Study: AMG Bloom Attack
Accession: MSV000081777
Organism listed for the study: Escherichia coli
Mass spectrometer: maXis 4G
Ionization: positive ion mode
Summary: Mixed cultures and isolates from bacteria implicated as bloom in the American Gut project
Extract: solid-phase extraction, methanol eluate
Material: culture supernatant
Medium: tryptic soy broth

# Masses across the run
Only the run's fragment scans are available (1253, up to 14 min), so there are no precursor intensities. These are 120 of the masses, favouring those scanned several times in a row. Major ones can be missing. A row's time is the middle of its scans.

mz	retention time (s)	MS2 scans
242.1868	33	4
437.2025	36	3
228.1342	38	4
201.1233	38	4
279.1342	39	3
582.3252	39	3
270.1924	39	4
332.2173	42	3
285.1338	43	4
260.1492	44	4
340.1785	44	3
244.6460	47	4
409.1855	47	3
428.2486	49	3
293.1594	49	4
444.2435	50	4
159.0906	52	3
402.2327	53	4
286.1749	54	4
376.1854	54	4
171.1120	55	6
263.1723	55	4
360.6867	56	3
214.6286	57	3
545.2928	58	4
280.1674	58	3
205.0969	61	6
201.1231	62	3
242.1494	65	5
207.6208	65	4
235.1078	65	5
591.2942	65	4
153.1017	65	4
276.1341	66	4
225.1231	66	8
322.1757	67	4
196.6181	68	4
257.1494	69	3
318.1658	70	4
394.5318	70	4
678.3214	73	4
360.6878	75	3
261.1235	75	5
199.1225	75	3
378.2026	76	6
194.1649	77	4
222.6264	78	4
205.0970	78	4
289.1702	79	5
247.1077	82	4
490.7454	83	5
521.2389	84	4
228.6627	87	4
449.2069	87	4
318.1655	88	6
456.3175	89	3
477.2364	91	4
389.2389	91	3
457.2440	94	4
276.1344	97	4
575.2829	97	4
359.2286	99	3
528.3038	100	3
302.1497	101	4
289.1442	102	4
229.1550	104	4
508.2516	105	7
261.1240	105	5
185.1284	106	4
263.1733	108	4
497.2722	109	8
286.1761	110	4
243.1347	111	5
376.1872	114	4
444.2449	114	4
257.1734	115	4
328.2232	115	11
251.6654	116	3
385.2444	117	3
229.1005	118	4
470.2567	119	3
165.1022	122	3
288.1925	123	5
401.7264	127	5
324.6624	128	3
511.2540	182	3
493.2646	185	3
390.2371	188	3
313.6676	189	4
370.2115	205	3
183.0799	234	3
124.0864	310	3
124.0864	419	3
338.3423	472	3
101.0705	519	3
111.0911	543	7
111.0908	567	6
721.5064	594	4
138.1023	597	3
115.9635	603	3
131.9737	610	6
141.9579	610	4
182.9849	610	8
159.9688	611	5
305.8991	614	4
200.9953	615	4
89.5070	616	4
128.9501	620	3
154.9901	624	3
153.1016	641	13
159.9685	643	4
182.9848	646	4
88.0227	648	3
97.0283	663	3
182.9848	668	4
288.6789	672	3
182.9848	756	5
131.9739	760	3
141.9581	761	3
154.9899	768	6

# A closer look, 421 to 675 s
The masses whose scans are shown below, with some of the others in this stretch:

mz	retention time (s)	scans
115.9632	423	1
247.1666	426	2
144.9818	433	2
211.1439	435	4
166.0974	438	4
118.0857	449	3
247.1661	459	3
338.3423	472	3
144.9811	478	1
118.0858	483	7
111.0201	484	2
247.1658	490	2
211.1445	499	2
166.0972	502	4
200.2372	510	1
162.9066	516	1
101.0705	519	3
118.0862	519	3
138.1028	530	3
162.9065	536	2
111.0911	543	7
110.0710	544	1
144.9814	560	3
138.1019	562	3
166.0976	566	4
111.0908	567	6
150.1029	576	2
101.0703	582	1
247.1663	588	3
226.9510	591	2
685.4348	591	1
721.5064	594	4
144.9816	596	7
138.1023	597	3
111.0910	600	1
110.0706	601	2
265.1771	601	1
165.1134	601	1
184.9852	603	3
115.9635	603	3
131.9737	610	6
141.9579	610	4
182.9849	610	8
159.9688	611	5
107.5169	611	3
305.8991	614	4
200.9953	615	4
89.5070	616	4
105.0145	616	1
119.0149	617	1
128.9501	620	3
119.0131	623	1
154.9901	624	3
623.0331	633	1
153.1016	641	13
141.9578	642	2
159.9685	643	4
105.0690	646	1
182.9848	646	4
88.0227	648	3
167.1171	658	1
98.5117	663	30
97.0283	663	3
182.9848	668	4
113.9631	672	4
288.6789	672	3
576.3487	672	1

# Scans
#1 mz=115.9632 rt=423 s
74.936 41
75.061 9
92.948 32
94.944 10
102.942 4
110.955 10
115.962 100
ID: Likely inorganic or metal-containing ion. Confidence 0.80.

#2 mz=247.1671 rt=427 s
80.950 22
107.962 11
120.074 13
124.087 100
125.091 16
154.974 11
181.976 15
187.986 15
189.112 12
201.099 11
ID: Tentative composition C12H19N6+. A better scan would help confirm this. Confidence 0.83.

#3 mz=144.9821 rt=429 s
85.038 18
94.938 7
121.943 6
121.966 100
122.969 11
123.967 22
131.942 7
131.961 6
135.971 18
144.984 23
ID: Tentative composition C2H7ClO3P+. A better scan would help confirm this. Much of the strong signal is not assigned to this ion.

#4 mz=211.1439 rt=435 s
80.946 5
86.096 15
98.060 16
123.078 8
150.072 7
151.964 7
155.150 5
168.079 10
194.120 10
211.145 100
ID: Assigned product ions: 98.060 C5H8NO+, 86.096 C5H12N+. C11H19N2O2+; most likely C11H18N2O2 as [M+H]+. No structure assigned.

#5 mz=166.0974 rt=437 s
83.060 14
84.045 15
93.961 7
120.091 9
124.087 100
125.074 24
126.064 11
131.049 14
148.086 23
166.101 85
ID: Losses from the precursor: H2O to 148.086, C2H2O to 124.087. Ranked ion formulas (unconfirmed): C8H12N3O+ 0.80. The first would be C8H11N3O as [M+H]+. Under C8H12N3O+: assigned ions: 148.086 C8H10N3+, 124.087 C6H10N3+. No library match.

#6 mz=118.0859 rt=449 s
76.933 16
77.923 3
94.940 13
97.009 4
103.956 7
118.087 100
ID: Tentative composition C5H12NO2+.

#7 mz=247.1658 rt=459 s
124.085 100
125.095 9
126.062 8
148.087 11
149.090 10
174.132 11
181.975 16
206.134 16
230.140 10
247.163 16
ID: Losses from the precursor: NH3 to 230.140. Tentative composition C12H19N6+. A better scan would help confirm this. Confidence 0.78.

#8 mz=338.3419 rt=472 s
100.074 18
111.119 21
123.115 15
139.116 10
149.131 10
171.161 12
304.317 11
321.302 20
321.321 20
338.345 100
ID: No confident formula. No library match.

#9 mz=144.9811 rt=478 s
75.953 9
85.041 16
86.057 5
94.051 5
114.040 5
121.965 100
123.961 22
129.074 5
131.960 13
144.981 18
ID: Likely inorganic or metal-containing ion. Confidence 0.80.

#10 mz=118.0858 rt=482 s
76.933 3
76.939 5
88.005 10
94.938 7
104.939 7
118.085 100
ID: Tentative composition C5H12NO2+.

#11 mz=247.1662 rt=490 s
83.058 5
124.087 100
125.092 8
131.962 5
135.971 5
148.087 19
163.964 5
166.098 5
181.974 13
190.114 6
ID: Tentative composition C12H19N6+. A better scan would help confirm this. Confidence 0.90.

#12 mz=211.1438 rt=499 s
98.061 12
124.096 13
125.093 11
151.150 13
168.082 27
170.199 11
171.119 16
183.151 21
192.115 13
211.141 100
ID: Composition C11H19N2O2+; not identified further. A better scan would help confirm this.

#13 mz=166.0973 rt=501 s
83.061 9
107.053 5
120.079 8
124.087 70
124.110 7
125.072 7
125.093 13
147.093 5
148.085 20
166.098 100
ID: Losses from the precursor: C2H2O to 124.087. C8H12N3O+; most likely C8H11N3O as [M+H]+. No structure assigned. Confidence 0.93. Class: Organonitrogen compounds. A better scan would help confirm this.

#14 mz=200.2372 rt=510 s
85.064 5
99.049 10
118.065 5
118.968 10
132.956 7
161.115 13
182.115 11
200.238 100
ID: Tentative composition C13H30N+.

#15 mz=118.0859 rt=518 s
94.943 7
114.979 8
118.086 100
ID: Composition C5H12NO2+; not identified further. A better scan would help confirm this.

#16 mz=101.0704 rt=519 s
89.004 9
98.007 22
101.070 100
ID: Tentative composition C4H9N2O+. A better scan would help confirm this.

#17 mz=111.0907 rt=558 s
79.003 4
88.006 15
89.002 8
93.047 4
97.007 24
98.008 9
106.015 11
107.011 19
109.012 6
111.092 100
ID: Tentative composition C6H11N2+. A better scan would help confirm this.

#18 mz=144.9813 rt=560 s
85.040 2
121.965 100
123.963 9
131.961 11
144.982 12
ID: Likely inorganic or metal-containing ion. Confidence 0.80.

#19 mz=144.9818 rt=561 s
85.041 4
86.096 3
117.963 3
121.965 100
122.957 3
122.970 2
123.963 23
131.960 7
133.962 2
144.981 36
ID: Likely inorganic or metal-containing ion. Confidence 0.80.

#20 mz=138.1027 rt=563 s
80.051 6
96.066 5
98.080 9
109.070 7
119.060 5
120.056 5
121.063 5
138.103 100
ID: Composition C7H12N3+; not identified further. A better scan would help confirm this.

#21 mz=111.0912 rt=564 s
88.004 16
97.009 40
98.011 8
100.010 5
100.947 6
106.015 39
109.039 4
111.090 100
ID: Tentative composition C6H11N2+. A better scan would help confirm this.

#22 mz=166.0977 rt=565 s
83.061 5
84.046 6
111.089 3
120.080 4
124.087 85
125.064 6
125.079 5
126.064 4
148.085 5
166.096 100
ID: Losses from the precursor: C2H2O to 124.087. C8H12N3O+; most likely C8H11N3O as [M+H]+. No structure assigned. A better scan would help confirm this. Confidence 0.84.
Structure candidates for C8H11N3O [M+H]+, most likely first:
- N-(2,5-dimethylpyrimidin-4-yl)acetamide, CC(=O)Nc1nc(C)ncc1C (in silico): 0.08
- CC(=O)Nc1cnc(C)nc1C (in silico): 0.04
- CC(=O)Nc1nc(C)cnc1C (in silico): 0.03
- other: 0.85

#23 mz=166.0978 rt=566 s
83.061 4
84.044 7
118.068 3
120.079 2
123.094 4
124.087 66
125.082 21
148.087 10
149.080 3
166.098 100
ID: Losses from the precursor: H2O to 148.087, C2H2O to 124.087. Assigned product ions: 148.087 C8H10N3+, 124.087 C6H10N3+. C8H12N3O+; most likely C8H11N3O as [M+H]+. No structure assigned. Confidence 0.86.
Structure candidates for C8H11N3O [M+H]+, most likely first:
- N-(2,5-dimethylpyrimidin-4-yl)acetamide, CC(=O)Nc1nc(C)ncc1C (in silico): 0.09
- CC(=O)Nc1cnc(C)nc1C (in silico): 0.04
- CC(=O)Nc1nc(C)cnc1C (in silico): 0.04
- other: 0.83

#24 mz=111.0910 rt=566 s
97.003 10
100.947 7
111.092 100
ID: Tentative composition C6H11N2+. A better scan would help confirm this.

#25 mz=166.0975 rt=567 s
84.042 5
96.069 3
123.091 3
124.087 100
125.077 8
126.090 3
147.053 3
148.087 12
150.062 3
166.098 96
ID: Losses from the precursor: H2O to 148.087, C2H2O to 124.087. Assigned ions: 148.087 C8H10N3+, 124.087 C6H10N3+. C8H12N3O+; most likely C8H11N3O as [M+H]+. No structure assigned. Confidence 0.88.
Structure candidates for C8H11N3O [M+H]+, most likely first:
- CC(=O)Nc1ccc(C)c(N)n1 (in silico): 0.08
- CC(=O)Nc1cc(C)cc(N)n1 (in silico): 0.04
- CC(=O)Nc1nc(N)ccc1C (in silico): 0.03
- other: 0.85

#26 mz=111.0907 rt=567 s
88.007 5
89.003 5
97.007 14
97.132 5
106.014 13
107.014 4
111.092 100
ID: Tentative composition C6H11N2+.

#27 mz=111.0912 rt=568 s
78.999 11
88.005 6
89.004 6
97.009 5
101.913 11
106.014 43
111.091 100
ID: Tentative composition C6H11N2+. A better scan would help confirm this.

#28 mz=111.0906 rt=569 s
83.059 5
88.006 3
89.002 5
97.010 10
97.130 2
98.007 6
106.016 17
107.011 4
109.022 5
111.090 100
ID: Losses from the precursor: C2H4 to 83.059. Tentative composition C6H11N2+. A better scan would help confirm this.

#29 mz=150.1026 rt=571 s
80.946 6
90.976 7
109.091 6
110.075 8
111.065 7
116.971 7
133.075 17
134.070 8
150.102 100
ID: Losses from the precursor: NH3 to 133.075. Assigned ions: 134.070 C7H8N3+, 133.075 C8H9N2+. C8H12N3+; most likely C8H11N3 as [M+H]+. No structure assigned.

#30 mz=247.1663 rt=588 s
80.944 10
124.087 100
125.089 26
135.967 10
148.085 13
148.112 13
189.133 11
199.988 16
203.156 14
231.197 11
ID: Composition C12H19N6+; not identified further. A better scan would help confirm this. Confidence 0.96.

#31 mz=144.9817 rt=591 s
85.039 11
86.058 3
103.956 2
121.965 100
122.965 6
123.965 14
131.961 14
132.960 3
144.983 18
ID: Likely inorganic or metal-containing ion. Confidence 0.80.

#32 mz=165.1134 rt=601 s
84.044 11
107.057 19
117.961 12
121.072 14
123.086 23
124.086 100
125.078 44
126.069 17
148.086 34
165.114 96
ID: Peaks explained: 148.086 C8H10N3+, 124.086 C6H10N3+. Composition C8H13N4+; not identified further. Confidence 0.92.

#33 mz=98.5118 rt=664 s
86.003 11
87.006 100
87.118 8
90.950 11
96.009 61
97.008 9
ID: No confident formula. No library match.

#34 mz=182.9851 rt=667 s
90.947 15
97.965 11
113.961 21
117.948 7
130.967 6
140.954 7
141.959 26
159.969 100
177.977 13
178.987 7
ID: Likely inorganic or metal-containing ion. Confidence 0.80.

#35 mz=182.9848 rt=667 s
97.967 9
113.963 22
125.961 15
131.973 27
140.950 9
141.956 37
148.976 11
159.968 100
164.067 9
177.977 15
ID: Likely inorganic or metal-containing ion. A better scan would help confirm this. Confidence 0.78.

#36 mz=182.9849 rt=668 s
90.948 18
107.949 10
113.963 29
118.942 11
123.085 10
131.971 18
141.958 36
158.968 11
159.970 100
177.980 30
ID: Likely inorganic or metal-containing ion. A better scan would help confirm this. Confidence 0.78.

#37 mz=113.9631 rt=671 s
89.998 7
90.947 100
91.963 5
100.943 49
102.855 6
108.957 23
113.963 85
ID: Likely inorganic or metal-containing ion. Confidence 0.80.

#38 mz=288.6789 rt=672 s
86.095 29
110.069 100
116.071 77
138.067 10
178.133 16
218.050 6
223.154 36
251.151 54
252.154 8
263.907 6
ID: Fragments with one fitting formula: 86.095 C5H12N+. No confident formula. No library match.

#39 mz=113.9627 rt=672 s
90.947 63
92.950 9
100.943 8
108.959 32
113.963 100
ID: Likely inorganic or metal-containing ion. Confidence 0.80.

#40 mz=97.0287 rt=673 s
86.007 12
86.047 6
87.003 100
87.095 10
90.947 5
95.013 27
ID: Tentative composition C5H5O2+. A better scan would help confirm this. Much of the strong signal is not assigned to this ion.

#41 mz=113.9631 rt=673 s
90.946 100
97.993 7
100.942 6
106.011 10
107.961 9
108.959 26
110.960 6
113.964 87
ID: Likely inorganic or metal-containing ion. Confidence 0.80.

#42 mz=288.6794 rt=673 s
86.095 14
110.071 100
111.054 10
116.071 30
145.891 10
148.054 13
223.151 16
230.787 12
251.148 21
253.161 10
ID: Fragments with one fitting formula: 86.095 C5H12N+. No confident formula. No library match.

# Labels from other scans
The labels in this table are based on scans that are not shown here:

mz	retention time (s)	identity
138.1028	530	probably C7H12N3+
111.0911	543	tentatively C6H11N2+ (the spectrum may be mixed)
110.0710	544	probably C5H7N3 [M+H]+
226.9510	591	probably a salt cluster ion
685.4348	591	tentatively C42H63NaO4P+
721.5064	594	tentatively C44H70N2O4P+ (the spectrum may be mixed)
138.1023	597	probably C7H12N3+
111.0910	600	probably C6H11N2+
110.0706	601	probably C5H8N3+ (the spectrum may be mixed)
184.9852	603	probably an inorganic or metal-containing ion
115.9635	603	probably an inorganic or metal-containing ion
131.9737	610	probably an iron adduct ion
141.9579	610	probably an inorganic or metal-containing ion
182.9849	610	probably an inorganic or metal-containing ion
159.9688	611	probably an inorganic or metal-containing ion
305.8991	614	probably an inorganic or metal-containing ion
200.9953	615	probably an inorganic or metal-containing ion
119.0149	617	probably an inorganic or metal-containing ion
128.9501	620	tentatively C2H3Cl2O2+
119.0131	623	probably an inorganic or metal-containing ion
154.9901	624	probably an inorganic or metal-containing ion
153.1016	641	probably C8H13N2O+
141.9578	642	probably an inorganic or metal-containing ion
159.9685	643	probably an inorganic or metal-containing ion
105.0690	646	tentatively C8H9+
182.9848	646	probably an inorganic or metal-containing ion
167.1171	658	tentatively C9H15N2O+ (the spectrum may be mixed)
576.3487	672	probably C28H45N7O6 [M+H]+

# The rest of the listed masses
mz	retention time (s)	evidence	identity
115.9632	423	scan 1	probably an inorganic or metal-containing ion
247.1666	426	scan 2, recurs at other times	tentatively C12H19N6+ (perhaps background, or a peak's tail)
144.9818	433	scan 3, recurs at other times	tentatively C2H7ClO3P+ (the spectrum may be mixed) (perhaps background, or a peak's tail)
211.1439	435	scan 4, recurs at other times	probably C11H18N2O2 [M+H]+ (perhaps background, or a peak's tail)
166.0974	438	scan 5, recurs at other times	not assigned (perhaps background, or a peak's tail)
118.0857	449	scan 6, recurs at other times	tentatively C5H12NO2+ (perhaps background, or a peak's tail)
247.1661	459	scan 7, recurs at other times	tentatively C12H19N6+ (perhaps background, or a peak's tail)
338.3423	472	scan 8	not assigned
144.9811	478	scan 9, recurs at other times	probably an inorganic or metal-containing ion (perhaps background, or a peak's tail)
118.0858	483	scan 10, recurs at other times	tentatively C5H12NO2+ (perhaps background, or a peak's tail)
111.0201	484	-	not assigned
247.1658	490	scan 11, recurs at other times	tentatively C12H19N6+ (perhaps background, or a peak's tail)
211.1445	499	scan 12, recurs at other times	probably C11H19N2O2+ (perhaps background, or a peak's tail)
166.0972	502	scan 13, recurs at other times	probably C8H11N3O [M+H]+ (perhaps background, or a peak's tail)
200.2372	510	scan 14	tentatively C13H30N+
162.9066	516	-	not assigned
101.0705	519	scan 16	tentatively C4H9N2O+
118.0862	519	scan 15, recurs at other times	probably C5H12NO2+ (perhaps background, or a peak's tail)
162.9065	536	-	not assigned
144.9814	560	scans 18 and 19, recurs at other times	probably an inorganic or metal-containing ion (perhaps background, or a peak's tail)
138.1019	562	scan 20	probably C7H12N3+
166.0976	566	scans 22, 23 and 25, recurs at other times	probably C8H11N3O [M+H]+ (perhaps background, or a peak's tail)
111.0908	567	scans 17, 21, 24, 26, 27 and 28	tentatively C6H11N2+
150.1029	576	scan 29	probably C8H11N3 [M+H]+
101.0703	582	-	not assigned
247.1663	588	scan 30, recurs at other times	probably C12H19N6+ (perhaps background, or a peak's tail)
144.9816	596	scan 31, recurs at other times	probably an inorganic or metal-containing ion (perhaps background, or a peak's tail)
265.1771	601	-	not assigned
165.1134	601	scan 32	C8H13N4+
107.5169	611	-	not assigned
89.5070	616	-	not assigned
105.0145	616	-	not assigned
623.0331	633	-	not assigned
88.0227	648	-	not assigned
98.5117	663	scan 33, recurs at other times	not assigned (perhaps background, or a peak's tail)
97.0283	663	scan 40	tentatively C5H5O2+ (the spectrum may be mixed)
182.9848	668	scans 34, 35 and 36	probably an inorganic or metal-containing ion
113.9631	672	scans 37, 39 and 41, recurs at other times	probably an inorganic or metal-containing ion (perhaps background, or a peak's tail)
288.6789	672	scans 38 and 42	not assigned